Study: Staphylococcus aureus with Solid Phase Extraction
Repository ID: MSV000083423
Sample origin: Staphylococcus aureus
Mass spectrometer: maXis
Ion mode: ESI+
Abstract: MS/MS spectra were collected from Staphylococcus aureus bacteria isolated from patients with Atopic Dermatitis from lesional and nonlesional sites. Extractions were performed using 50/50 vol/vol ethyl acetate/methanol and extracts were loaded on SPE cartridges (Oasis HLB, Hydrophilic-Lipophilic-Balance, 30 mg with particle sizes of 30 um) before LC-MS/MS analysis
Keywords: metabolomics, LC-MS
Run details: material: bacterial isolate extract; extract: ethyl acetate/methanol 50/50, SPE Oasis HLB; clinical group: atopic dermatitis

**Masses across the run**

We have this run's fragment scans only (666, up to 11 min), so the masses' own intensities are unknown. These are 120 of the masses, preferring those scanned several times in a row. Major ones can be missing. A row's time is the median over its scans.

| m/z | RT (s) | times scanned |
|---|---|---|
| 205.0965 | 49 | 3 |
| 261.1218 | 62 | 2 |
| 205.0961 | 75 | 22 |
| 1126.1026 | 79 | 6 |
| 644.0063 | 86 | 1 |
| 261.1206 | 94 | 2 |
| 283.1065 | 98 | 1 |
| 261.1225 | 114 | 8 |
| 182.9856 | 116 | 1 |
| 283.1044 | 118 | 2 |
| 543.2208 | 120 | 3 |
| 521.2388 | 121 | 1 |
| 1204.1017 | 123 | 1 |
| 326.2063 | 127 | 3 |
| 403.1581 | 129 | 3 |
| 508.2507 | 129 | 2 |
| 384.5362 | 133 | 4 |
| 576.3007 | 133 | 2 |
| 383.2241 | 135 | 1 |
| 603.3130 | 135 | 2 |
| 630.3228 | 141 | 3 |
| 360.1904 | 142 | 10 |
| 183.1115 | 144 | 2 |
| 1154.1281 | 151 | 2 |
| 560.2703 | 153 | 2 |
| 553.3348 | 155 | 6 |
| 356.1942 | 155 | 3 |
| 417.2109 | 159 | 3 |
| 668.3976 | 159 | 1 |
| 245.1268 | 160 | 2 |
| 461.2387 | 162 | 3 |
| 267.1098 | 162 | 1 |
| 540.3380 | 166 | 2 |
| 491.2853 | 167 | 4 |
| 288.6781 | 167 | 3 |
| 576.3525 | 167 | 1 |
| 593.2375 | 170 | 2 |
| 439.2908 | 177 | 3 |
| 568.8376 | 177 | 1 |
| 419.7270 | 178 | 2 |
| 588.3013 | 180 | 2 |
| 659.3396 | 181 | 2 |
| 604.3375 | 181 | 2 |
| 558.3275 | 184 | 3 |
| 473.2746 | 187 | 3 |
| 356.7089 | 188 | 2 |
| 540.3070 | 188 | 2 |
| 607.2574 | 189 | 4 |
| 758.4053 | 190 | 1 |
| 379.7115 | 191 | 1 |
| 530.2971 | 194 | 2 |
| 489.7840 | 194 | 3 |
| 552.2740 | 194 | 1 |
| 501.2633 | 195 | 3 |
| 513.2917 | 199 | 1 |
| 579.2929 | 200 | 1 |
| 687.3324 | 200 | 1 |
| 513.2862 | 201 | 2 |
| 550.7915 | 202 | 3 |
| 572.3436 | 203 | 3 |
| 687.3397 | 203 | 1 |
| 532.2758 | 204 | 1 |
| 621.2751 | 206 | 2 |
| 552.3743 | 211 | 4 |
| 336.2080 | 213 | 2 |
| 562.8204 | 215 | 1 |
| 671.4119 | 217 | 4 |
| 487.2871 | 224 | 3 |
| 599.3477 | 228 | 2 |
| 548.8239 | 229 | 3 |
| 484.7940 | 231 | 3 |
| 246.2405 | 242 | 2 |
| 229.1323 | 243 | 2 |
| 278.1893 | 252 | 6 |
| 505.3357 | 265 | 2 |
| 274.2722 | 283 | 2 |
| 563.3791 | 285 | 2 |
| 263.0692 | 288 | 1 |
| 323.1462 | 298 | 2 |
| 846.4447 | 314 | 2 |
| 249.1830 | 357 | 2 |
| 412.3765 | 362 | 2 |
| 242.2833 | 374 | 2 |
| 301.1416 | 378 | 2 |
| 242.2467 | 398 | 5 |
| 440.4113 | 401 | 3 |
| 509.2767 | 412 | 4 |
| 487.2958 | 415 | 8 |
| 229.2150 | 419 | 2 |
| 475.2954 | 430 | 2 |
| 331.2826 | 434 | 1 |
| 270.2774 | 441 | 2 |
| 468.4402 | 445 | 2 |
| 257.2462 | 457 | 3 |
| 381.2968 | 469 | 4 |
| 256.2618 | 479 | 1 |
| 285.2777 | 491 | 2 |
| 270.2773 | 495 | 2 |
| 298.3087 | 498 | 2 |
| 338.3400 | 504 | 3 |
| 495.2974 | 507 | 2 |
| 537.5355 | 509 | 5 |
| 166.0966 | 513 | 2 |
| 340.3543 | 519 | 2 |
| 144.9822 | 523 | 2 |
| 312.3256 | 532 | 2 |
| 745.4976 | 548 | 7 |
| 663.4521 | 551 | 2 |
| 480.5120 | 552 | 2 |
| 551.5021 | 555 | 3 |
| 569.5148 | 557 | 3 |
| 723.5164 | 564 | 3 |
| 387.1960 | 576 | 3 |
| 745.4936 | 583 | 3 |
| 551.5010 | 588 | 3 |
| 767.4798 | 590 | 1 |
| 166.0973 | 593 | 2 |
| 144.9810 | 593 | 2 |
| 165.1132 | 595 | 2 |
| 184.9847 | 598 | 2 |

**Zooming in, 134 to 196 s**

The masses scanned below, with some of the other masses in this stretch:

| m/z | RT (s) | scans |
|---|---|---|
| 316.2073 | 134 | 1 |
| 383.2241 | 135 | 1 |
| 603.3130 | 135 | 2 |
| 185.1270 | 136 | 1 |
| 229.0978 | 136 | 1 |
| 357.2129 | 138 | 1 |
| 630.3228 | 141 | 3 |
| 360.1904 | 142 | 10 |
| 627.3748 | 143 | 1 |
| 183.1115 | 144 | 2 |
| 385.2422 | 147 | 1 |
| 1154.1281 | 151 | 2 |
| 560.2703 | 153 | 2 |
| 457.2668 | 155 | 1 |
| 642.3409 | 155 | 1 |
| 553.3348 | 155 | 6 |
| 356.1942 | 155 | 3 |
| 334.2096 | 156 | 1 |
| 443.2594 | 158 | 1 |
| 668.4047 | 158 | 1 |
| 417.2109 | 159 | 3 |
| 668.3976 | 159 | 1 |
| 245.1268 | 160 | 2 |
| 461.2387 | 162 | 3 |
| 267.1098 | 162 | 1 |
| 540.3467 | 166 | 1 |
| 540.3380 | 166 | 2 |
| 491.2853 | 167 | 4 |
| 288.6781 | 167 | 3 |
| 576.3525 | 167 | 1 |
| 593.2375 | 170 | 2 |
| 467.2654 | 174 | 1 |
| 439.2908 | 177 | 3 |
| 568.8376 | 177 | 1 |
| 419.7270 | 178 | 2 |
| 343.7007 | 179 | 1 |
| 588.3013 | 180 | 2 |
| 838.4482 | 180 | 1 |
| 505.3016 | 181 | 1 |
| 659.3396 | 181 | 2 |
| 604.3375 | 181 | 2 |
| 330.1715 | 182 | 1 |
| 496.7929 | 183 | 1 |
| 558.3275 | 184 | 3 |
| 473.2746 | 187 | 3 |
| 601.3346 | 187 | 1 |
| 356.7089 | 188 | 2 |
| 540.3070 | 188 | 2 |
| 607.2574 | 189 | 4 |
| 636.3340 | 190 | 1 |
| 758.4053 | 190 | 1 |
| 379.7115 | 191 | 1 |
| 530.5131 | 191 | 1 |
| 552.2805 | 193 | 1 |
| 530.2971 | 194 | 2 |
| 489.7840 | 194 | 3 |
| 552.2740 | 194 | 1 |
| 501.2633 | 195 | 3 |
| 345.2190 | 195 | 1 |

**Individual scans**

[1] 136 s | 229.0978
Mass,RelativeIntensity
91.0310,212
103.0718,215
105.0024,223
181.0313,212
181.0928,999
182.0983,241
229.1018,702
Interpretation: Composition C10H17N2O2S+; not identified further. This scan alone may not settle the call.

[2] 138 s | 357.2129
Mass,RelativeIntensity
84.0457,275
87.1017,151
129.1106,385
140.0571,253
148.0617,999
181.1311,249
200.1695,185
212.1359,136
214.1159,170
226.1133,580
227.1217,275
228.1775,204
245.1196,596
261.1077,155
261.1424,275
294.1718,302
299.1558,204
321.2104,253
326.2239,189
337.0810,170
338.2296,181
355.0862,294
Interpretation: Composition C16H29N4O5+; not identified further. This scan alone may not settle the call.

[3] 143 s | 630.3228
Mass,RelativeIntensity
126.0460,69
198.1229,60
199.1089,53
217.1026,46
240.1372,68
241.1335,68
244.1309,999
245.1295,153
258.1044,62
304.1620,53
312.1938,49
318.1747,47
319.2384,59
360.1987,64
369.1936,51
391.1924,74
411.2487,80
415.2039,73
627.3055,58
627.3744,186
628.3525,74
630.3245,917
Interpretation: C30H44N7O8+; most likely C30H43N7O8 as [M+H]+. No structure assigned. (p = 0.86). Class: Polypeptides. This scan alone may not settle the call.
Annotated peaks:
  198.1229 C9H16N3O2+
  240.1372 C16H18NO+
  241.1335 C15H17N2O+
  630.3245 C30H44N7O8+ (precursor)
Ranked candidates for C30H43N7O8 [M+H]+:
  0.17 NCCCCC(NC(=O)C1CCC(=O)N1)C(=O)NC(Cc1ccccc1)C(=O)N1CCCC1C(=O)NC(CCC(N)=O)C(=O)O (in silico)
  0.83 none of these

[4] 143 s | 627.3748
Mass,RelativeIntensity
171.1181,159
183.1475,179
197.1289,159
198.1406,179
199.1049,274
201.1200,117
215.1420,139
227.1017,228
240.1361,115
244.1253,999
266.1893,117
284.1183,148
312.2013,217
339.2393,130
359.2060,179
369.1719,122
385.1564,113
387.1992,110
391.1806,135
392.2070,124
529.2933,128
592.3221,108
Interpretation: C29H51N6O9+; most likely C29H50N6O9 as [M+H]+. No structure assigned. This scan alone may not settle the call. (p = 0.71).
Annotated peaks:
  171.1181 C13H15+
  183.1475 C10H19N2O+
  197.1289 C10H17N2O2+
  215.1420 C15H19O+
  240.1361 C16H18NO+
  244.1253 C5H18N5O6+
  266.1893 C19H24N+
  385.1564 C17H25N2O8+
  392.2070 C21H30NO6+
  529.2933 C23H41N6O8+ (loss of C6H10O)
Ranked candidates for C29H50N6O9 [M+H]+:
  0.12 CCC(C)C(NC(=O)C1CCCN1C(=O)C(N)C(C)C)C(=O)NC(C(=O)N1CCCC1C(=O)NC(C(=O)O)C(C)O)C(C)O
  0.88 none of these

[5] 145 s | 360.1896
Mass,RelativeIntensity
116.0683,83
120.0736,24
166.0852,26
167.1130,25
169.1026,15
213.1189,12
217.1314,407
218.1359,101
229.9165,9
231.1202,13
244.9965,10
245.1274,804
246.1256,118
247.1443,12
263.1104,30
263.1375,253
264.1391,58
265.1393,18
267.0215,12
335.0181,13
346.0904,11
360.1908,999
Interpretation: Likely Pro-Phe-Pro, O=C(NC(Cc1ccccc1)C(=O)N1CCCC1C(=O)O)C1CCCN1 or a close isomer (C19H25N3O4, [M+H]+). (p = 0.70).
Annotated peaks:
  217.1314 C13H17N2O+ (loss of C6H9NO3)
  245.1274 C14H17N2O2+ (loss of C5H9NO2)
  263.1375 C14H19N2O3+ (loss of C5H7NO)
  360.1908 C19H26N3O4+ (precursor)

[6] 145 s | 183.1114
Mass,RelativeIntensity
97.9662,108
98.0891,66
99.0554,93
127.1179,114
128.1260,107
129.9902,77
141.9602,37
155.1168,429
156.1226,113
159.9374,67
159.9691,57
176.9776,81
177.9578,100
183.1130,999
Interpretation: Composition C9H15N2O2+; not identified further. This scan alone may not settle the call.

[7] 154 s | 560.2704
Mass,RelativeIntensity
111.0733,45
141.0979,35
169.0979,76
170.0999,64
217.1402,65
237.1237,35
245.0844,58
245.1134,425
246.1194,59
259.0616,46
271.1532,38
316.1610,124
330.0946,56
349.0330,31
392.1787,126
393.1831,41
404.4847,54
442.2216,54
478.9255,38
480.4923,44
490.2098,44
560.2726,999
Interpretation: Likely CC(N)C(=O)N1CCCC1C(=O)NC(Cc1ccccc1)C(=O)N1CCCC1C(=O)NC(CCC(=O)O)C(=O)O or a close isomer (C27H37N5O8, [M+H]+). This scan alone may not settle the call. (p = 0.73).
Annotated peaks:
  169.0979 C8H13N2O2+
  245.1134 C10H17N2O5+
  490.2098 C26H28N5O5+
  560.2726 C27H38N5O8+ (precursor)

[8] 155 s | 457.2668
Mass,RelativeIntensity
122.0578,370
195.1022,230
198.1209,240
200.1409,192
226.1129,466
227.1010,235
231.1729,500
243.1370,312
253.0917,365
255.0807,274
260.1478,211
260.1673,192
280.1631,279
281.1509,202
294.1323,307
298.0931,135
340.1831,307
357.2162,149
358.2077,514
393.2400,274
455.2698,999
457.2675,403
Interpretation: Ion formula probably C21H37N4O7+. This spectrum alone may not be enough to confirm it. (p = 0.54).
Annotated peaks:
  195.1022 C11H15O3+
  198.1209 C9H16N3O2+
  200.1409 C14H18N+
  227.1010 C10H15N2O4+
  231.1729 C16H23O+
  243.1370 C16H19O2+
  253.0917 C10H13N4O4+
  260.1478 C12H22NO5+ (loss of C9H15N3O2)
  280.1631 C14H22N3O3+ (loss of C7H15NO4)
  294.1323 C15H20NO5+ (loss of C6H17N3O2)
  298.0931 C13H16NO7+ (loss of C8H21N3)
  340.1831 C16H26N3O5+ (loss of C5H11NO2)
  457.2675 C21H37N4O7+ (precursor)

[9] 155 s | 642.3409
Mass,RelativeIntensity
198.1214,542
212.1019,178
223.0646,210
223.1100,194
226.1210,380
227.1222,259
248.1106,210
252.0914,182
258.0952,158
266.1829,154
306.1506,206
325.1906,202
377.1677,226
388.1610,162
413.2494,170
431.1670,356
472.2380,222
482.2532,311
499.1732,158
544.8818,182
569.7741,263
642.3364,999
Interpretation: C28H48N7O10+; most likely C28H47N7O10 as [M+H]+. No structure assigned. This scan alone may not settle the call. (p = 0.77).
Annotated peaks:
  212.1019 C9H14N3O3+
  223.1100 C16H15O+
  226.1210 C15H16NO+
  252.0914 C6H14N5O6+
  388.1610 C17H26NO9+
  431.1670 C18H27N2O10+
  499.1732 C19H27N6O10+ (loss of C9H21N)
  642.3364 C28H48N7O10+ (precursor)

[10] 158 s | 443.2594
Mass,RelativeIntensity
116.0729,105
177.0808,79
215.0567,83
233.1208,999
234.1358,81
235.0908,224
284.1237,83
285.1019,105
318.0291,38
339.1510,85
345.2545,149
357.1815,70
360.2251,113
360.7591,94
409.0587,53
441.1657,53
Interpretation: Composition C22H36N4NaO4+; not identified further. This scan alone may not settle the call. (p = 0.93).
Annotated peaks:
  233.1208 C6H18N4NaO4+
  235.0908 C11H16NaO4+
  284.1237 C15H19NNaO3+ (loss of C7H17N3O)
  345.2545 C21H33N2O2+ (loss of CH3N2NaO2)

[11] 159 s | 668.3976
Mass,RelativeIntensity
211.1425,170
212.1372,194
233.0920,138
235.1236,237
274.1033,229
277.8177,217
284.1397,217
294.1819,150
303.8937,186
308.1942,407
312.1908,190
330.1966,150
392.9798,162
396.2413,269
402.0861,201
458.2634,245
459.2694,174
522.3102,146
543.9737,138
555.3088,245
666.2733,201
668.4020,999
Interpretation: Ion formula probably C31H54N7O9+. This scan alone may not settle the call. (p = 0.69).
Annotated peaks:
  211.1425 C11H19N2O2+
  233.0920 C12H13N2O3+
  235.1236 C16H15N2+
  396.2413 C15H34N5O7+
  555.3088 C25H43N6O8+ (loss of C6H11NO)
  668.4020 C31H54N7O9+ (precursor)
Ranked candidates for C31H53N7O9 [M+H]+:
  0.24 CCC(C)C(N)C(=O)N1CCCC1C(=O)N1CCCC1C(=O)NC(CC(C)C)C(=O)NC(C(=O)NC(CCC(N)=O)C(=O)O)C(C)O
  0.76 none of these

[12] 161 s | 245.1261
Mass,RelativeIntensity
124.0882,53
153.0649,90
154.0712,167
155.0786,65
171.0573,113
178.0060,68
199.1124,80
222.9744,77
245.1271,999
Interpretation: Composition C14H17N2O2+; not identified further. This scan alone may not settle the call.

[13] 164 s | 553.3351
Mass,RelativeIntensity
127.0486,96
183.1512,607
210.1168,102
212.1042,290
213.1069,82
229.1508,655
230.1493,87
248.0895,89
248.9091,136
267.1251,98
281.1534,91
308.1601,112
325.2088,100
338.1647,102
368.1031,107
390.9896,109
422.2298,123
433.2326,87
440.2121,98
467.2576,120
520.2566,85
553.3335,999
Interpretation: C26H45N6O7+; most likely C26H44N6O7 as [M+H]+. No structure assigned. This scan alone may not settle the call. (p = 0.83).
Annotated peaks:
  127.0486 C5H7N2O2+
  210.1168 C5H16N5O4+
  230.1493 C10H20N3O3+
  267.1251 C15H15N4O+
  308.1601 C15H22N3O4+
  338.1647 C11H24N5O7+
  433.2326 C23H33N2O6+ (loss of C3H12N4O)
  440.2121 C19H30N5O7+ (loss of C7H15N)
  467.2576 C21H35N6O6+ (loss of C5H10O)
  553.3335 C26H45N6O7+ (precursor)

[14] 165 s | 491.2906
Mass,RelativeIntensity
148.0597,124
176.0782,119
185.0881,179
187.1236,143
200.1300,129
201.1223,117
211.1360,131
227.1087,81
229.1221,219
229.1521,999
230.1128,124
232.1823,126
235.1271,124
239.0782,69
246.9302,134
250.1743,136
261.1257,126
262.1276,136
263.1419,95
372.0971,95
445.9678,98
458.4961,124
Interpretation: C25H39N4O6+; most likely C25H38N4O6 as [M+H]+. No structure assigned. This scan alone may not settle the call. (p = 0.92).
Annotated peaks:
  148.0597 C5H10NO4+
  187.1236 C12H15N2+
  201.1223 C9H17N2O3+
  229.1221 C15H17O2+
  229.1521 C11H21N2O3+
  230.1128 C9H16N3O4+
  232.1823 C14H22N3+
  235.1271 C9H19N2O5+
  250.1743 C10H24N3O4+
  261.1257 C19H17O+
  262.1276 C11H20NO6+
  263.1419 C19H19O+
Ranked candidates for C25H38N4O6 [M+H]+:
  0.25 tyrosyl-l-valyl-l-prolyl-l-leucine, CC(C)CC(NC(=O)C1CCCN1C(=O)C(NC(=O)C(N)Cc1ccc(O)cc1)C(C)C)C(=O)O
  0.06 CCC(C)C(NC(=O)C1CCCN1C(=O)C(NC(=O)C(N)Cc1ccc(O)cc1)C(C)C)C(=O)O (in silico)
  0.69 none of these

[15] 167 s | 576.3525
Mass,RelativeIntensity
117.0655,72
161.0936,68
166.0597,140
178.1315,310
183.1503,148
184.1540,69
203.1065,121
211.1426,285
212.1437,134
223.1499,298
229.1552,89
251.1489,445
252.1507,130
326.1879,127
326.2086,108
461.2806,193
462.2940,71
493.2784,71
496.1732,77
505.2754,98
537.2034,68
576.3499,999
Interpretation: C28H46N7O6+; most likely C28H45N7O6 as [M+H]+. No structure assigned. This scan alone may not settle the call. (p = 0.89).
Annotated peaks:
  117.0655 C4H9N2O2+
  166.0597 C7H8N3O2+
  178.1315 C10H16N3+
  183.1503 C10H19N2O+
  203.1065 C13H15O2+
  211.1426 C11H19N2O2+
  223.1499 C6H19N6O3+
  326.1879 C19H24N3O2+
  461.2806 C23H37N6O4+ (loss of C5H9NO2)
  505.2754 C24H37N6O6+ (loss of C4H9N)
  576.3499 C28H46N7O6+ (precursor)

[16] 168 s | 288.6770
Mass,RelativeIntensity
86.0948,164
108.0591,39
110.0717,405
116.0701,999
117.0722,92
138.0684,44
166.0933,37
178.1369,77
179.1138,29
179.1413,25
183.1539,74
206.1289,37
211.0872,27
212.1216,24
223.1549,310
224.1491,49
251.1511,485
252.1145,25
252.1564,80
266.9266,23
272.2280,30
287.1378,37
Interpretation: Fragments with one fitting formula: 86.0948 C5H12N+. Commonly read as 86.0948 (leucine or isoleucine immonium), though other structures fit. No confident formula. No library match.

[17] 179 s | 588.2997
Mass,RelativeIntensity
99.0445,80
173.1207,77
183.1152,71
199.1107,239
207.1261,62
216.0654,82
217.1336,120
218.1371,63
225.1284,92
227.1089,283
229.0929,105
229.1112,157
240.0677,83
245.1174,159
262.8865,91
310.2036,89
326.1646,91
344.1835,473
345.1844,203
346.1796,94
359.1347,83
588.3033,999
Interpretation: C29H42N5O8+; most likely C29H41N5O8 as [M+H]+. No structure assigned. This scan alone may not settle the call. (p = 0.88).
Annotated peaks:
  99.0445 C5H7O2+
  183.1152 C14H15+
  199.1107 C14H15O+
  216.0654 C12H10NO3+
  217.1336 C13H17N2O+
  225.1284 C16H17O+
  229.1112 C5H17N4O6+
  245.1174 C15H17O3+
  326.1646 C10H24N5O7+
  346.1796 C23H24NO2+
  359.1347 C17H19N4O5+
  588.3033 C29H42N5O8+ (precursor)

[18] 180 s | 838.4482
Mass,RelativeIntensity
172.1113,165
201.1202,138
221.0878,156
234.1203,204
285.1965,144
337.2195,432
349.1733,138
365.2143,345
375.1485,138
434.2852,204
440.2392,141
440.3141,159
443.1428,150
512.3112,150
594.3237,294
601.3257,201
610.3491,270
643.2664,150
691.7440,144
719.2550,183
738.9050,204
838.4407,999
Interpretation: C41H60N9O10+; most likely C41H59N9O10 as [M+H]+. No structure assigned. This scan alone may not settle the call. (p = 0.76).
Annotated peaks:
  172.1113 C12H14N+
  643.2664 C30H39N6O10+ (loss of C11H21N3)
  838.4407 C41H60N9O10+ (precursor)
Ranked candidates for C41H59N9O10 [M+H]+:
  0.31 CCC(C)C(NC(=O)C1CCCN1C(=O)CNC(=O)C1CCCN1C(=O)C(Cc1ccccc1)NC(=O)C1CCCN1)C(=O)N1CCCC1C(=O)NC(CC(N)=O)C(=O)O
  0.69 none of these

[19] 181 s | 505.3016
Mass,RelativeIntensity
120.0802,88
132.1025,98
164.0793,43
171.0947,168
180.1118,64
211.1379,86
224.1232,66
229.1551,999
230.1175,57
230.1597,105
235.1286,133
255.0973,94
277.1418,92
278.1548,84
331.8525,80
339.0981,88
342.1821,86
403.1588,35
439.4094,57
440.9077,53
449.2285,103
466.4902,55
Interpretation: Tentatively CCC(C)C(NC(=O)C1CCCN1C(=O)C(NC(=O)C(N)Cc1ccc(O)cc1)C(C)CC)C(=O)O or a related isomer (C26H40N4O6, [M+H]+). This scan alone may not settle the call. (p = 0.52).
Annotated peaks:
  120.0802 C8H10N+
  132.1025 C6H14NO2+
  180.1118 C9H14N3O+
  211.1379 C6H19N4O4+
  224.1232 C7H18N3O5+
  229.1551 C11H21N2O3+
  230.1175 C14H16NO2+
  235.1286 C9H19N2O5+
  255.0973 C11H15N2O5+
Ranked candidates for C26H40N4O6 [M+H]+:
  0.34 CCC(C)C(NC(=O)C1CCCN1C(=O)C(NC(=O)C(N)Cc1ccc(O)cc1)C(C)CC)C(=O)O
  0.03 CCC(C)C(NC(=O)C1CCCN1C(=O)C(CC(C)C)NC(=O)C(N)Cc1ccc(O)cc1)C(=O)O (in silico)
  0.63 none of these

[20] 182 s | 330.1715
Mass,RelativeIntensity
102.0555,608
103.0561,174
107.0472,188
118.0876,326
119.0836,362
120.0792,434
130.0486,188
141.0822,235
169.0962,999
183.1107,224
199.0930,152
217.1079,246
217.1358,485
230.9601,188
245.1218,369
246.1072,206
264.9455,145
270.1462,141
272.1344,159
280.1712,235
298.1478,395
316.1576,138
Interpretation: Neutral losses: CH4O to 298.1478. Fragments with one fitting formula: 118.0876 C5H12NO2+, 102.0555 C4H8NO2+. No confident formula. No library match.

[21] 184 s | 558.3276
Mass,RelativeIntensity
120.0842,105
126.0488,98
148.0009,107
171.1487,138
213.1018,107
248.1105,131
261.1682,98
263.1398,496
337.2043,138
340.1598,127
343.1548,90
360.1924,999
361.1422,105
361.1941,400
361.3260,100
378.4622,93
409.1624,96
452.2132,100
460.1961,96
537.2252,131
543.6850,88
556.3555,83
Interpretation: Likely CC(C)C(N)C(=O)NC(C(=O)N1CCCC1C(=O)N1CCCC1C(=O)NC(Cc1ccccc1)C(=O)O)C(C)C or a close isomer (C29H43N5O6, [M+H]+). This scan alone may not settle the call. (p = 0.74).
Annotated peaks:
  171.1487 C9H19N2O+
  213.1018 C13H13N2O+
  340.1598 C14H22N5O5+
  343.1548 C20H23O5+
  360.1924 C19H26N3O4+ (loss of C10H18N2O2)
  361.1422 C18H21N2O6+ (loss of C11H23N3)

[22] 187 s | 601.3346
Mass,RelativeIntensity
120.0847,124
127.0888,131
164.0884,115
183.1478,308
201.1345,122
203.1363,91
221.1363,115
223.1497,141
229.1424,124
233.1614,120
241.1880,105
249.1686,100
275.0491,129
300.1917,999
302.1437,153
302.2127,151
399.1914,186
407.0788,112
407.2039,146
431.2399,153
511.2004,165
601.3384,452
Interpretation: No confident formula. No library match.

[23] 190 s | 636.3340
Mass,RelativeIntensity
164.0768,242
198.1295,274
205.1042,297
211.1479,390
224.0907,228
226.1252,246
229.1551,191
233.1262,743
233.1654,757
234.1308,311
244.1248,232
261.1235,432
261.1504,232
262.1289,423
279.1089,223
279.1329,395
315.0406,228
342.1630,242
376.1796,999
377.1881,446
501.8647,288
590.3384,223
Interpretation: C34H46N5O7+; most likely C34H45N5O7 as [M+H]+. No structure assigned. This scan alone may not settle the call. (p = 0.90).
Annotated peaks:
  211.1479 C16H19+
  229.1551 C11H21N2O3+
  233.1654 C14H21N2O+
  244.1248 C5H18N5O6+
  279.1329 C14H19N2O4+
  342.1630 C15H24N3O6+

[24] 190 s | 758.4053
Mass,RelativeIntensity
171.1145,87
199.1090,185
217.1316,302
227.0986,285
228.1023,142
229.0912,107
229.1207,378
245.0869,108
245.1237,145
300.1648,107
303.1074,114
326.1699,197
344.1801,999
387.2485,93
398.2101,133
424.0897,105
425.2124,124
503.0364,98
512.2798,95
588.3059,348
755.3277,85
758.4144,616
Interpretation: C37H56N7O10+; most likely C37H55N7O10 as [M+H]+. No structure assigned. This scan alone may not settle the call. (p = 0.81).
Annotated peaks:
  171.1145 C13H15+
  217.1316 C13H17N2O+
  227.0986 C5H15N4O6+
  245.1237 C9H17N4O4+
  758.4144 C37H56N7O10+ (precursor)
Ranked candidates for C37H55N7O10 [M+H]+:
  0.18 CC(NC(=O)C(N)C(C)C)C(=O)N1CCCC1C(=O)NC(Cc1ccccc1)C(=O)N1CCCC1C(=O)NC(CCC(=O)O)C(=O)NC(C(=O)O)C(C)C (in silico)
  0.82 none of these

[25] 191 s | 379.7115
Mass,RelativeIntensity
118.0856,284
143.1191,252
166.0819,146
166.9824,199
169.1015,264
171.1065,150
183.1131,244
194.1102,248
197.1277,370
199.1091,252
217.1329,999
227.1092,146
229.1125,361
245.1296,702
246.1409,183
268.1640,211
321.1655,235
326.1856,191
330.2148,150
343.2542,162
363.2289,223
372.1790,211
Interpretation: Fragments with one fitting formula: 143.1191 C7H15N2O+, 118.0856 C5H12NO2+. No confident formula. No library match.

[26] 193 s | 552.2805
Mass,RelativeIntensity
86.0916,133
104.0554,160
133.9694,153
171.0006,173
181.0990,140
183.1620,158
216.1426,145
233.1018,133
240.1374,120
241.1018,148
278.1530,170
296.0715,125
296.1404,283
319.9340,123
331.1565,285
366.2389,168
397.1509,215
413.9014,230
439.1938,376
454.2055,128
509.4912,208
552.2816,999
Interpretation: C27H39N5NaO6+; most likely C27H39N5O6 as [M+Na]+. No structure assigned. This scan alone may not settle the call. (p = 0.79).
Annotated peaks:
  171.0006 C3H4N2NaO5+
  552.2816 C27H39N5NaO6+ (precursor)
Ranked candidates for C27H39N5O6 [M+Na]+:
  0.35 CCC(C)C(NC(=O)C1CCCN1C(=O)C(Cc1ccccc1)NC(=O)C1CCCN1C(=O)CN)C(=O)O
  0.08 CC(C)CC(NC(=O)C1CCCN1C(=O)C(Cc1ccccc1)NC(=O)C1CCCN1C(=O)CN)C(=O)O
  0.57 none of these

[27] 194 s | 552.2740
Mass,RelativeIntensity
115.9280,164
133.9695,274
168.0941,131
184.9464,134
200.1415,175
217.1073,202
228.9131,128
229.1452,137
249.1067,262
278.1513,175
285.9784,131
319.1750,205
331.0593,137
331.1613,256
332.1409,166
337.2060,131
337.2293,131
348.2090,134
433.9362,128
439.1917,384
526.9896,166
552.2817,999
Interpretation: C27H39N5NaO6+; most likely C27H39N5O6 as [M+Na]+. No structure assigned. This scan alone may not settle the call. (p = 0.74).
Ranked candidates for C27H39N5O6 [M+Na]+:
  0.35 CCC(C)C(NC(=O)C1CCCN1C(=O)C(Cc1ccccc1)NC(=O)C1CCCN1C(=O)CN)C(=O)O
  0.08 CC(C)CC(NC(=O)C1CCCN1C(=O)C(Cc1ccccc1)NC(=O)C1CCCN1C(=O)CN)C(=O)O
  0.57 none of these

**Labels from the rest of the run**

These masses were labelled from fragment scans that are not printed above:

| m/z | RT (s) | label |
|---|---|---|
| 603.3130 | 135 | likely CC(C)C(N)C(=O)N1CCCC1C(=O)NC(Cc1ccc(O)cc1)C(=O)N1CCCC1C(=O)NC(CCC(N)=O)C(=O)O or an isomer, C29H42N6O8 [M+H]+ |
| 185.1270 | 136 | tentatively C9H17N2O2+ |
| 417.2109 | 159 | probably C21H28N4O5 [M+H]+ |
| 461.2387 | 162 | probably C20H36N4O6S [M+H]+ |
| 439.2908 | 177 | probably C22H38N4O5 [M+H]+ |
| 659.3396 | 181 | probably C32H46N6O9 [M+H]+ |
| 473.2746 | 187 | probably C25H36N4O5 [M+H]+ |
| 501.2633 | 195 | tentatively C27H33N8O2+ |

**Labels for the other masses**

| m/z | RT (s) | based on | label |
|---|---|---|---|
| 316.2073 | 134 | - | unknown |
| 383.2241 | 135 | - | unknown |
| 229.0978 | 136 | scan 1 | probably C10H17N2O2S+ |
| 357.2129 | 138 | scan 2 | probably C16H29N4O5+ |
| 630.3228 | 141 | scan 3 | probably C30H43N7O8 [M+H]+ |
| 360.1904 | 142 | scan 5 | likely Pro-Phe-Pro or an isomer, C19H25N3O4 [M+H]+ |
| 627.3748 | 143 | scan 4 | probably C29H50N6O9 [M+H]+ |
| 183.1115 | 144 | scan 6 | probably C9H15N2O2+ |
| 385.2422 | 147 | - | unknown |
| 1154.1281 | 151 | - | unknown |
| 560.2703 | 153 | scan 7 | likely CC(N)C(=O)N1CCCC1C(=O)NC(Cc1ccccc1)C(=O)N1CCCC1C(=O)NC(CCC(=O)O)C(=O)O or an isomer, C27H37N5O8 [M+H]+ |
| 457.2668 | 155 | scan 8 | tentatively C21H37N4O7+ |
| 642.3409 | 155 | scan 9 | probably C28H47N7O10 [M+H]+ |
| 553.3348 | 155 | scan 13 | probably C26H44N6O7 [M+H]+ |
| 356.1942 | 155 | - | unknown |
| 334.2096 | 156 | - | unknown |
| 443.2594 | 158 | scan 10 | probably C22H36N4NaO4+ |
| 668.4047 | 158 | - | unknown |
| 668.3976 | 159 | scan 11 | tentatively C31H54N7O9+ |
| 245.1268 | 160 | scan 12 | probably C14H17N2O2+ |
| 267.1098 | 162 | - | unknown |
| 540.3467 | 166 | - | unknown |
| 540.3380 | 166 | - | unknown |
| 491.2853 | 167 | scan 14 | probably C25H38N4O6 [M+H]+ |
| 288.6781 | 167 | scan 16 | unknown |
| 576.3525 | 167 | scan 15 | probably C28H45N7O6 [M+H]+ |
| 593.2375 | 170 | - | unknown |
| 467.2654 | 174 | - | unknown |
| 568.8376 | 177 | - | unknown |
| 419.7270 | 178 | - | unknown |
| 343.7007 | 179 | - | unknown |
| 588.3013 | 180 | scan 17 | probably C29H41N5O8 [M+H]+ |
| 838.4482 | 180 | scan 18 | probably C41H59N9O10 [M+H]+ |
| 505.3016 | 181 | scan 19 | tentatively CCC(C)C(NC(=O)C1CCCN1C(=O)C(NC(=O)C(N)Cc1ccc(O)cc1)C(C)CC)C(=O)O or an isomer, C26H40N4O6 [M+H]+ |
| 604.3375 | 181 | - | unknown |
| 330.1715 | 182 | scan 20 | unknown |
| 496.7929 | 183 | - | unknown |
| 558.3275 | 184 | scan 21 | likely CC(C)C(N)C(=O)NC(C(=O)N1CCCC1C(=O)N1CCCC1C(=O)NC(Cc1ccccc1)C(=O)O)C(C)C or an isomer, C29H43N5O6 [M+H]+ |
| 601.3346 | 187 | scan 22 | unknown |
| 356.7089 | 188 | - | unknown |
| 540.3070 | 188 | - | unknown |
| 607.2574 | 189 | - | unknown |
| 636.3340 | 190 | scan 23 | probably C34H45N5O7 [M+H]+ |
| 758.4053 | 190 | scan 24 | probably C37H55N7O10 [M+H]+ |
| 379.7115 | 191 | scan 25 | unknown |
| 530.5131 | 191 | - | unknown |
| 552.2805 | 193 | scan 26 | probably C27H39N5O6 [M+Na]+ |
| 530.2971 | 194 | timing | probably [M+H]+ of the molecule that gives 552.2805 (C27H39N5O6) |
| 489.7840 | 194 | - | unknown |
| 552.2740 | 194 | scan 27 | probably C27H39N5O6 [M+Na]+ |
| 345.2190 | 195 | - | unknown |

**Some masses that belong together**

- At 193 s, 2 masses probably come from one molecule, C27H39N5O6: 552.2805 [M+Na]+ and 530.2971 [M+H]+.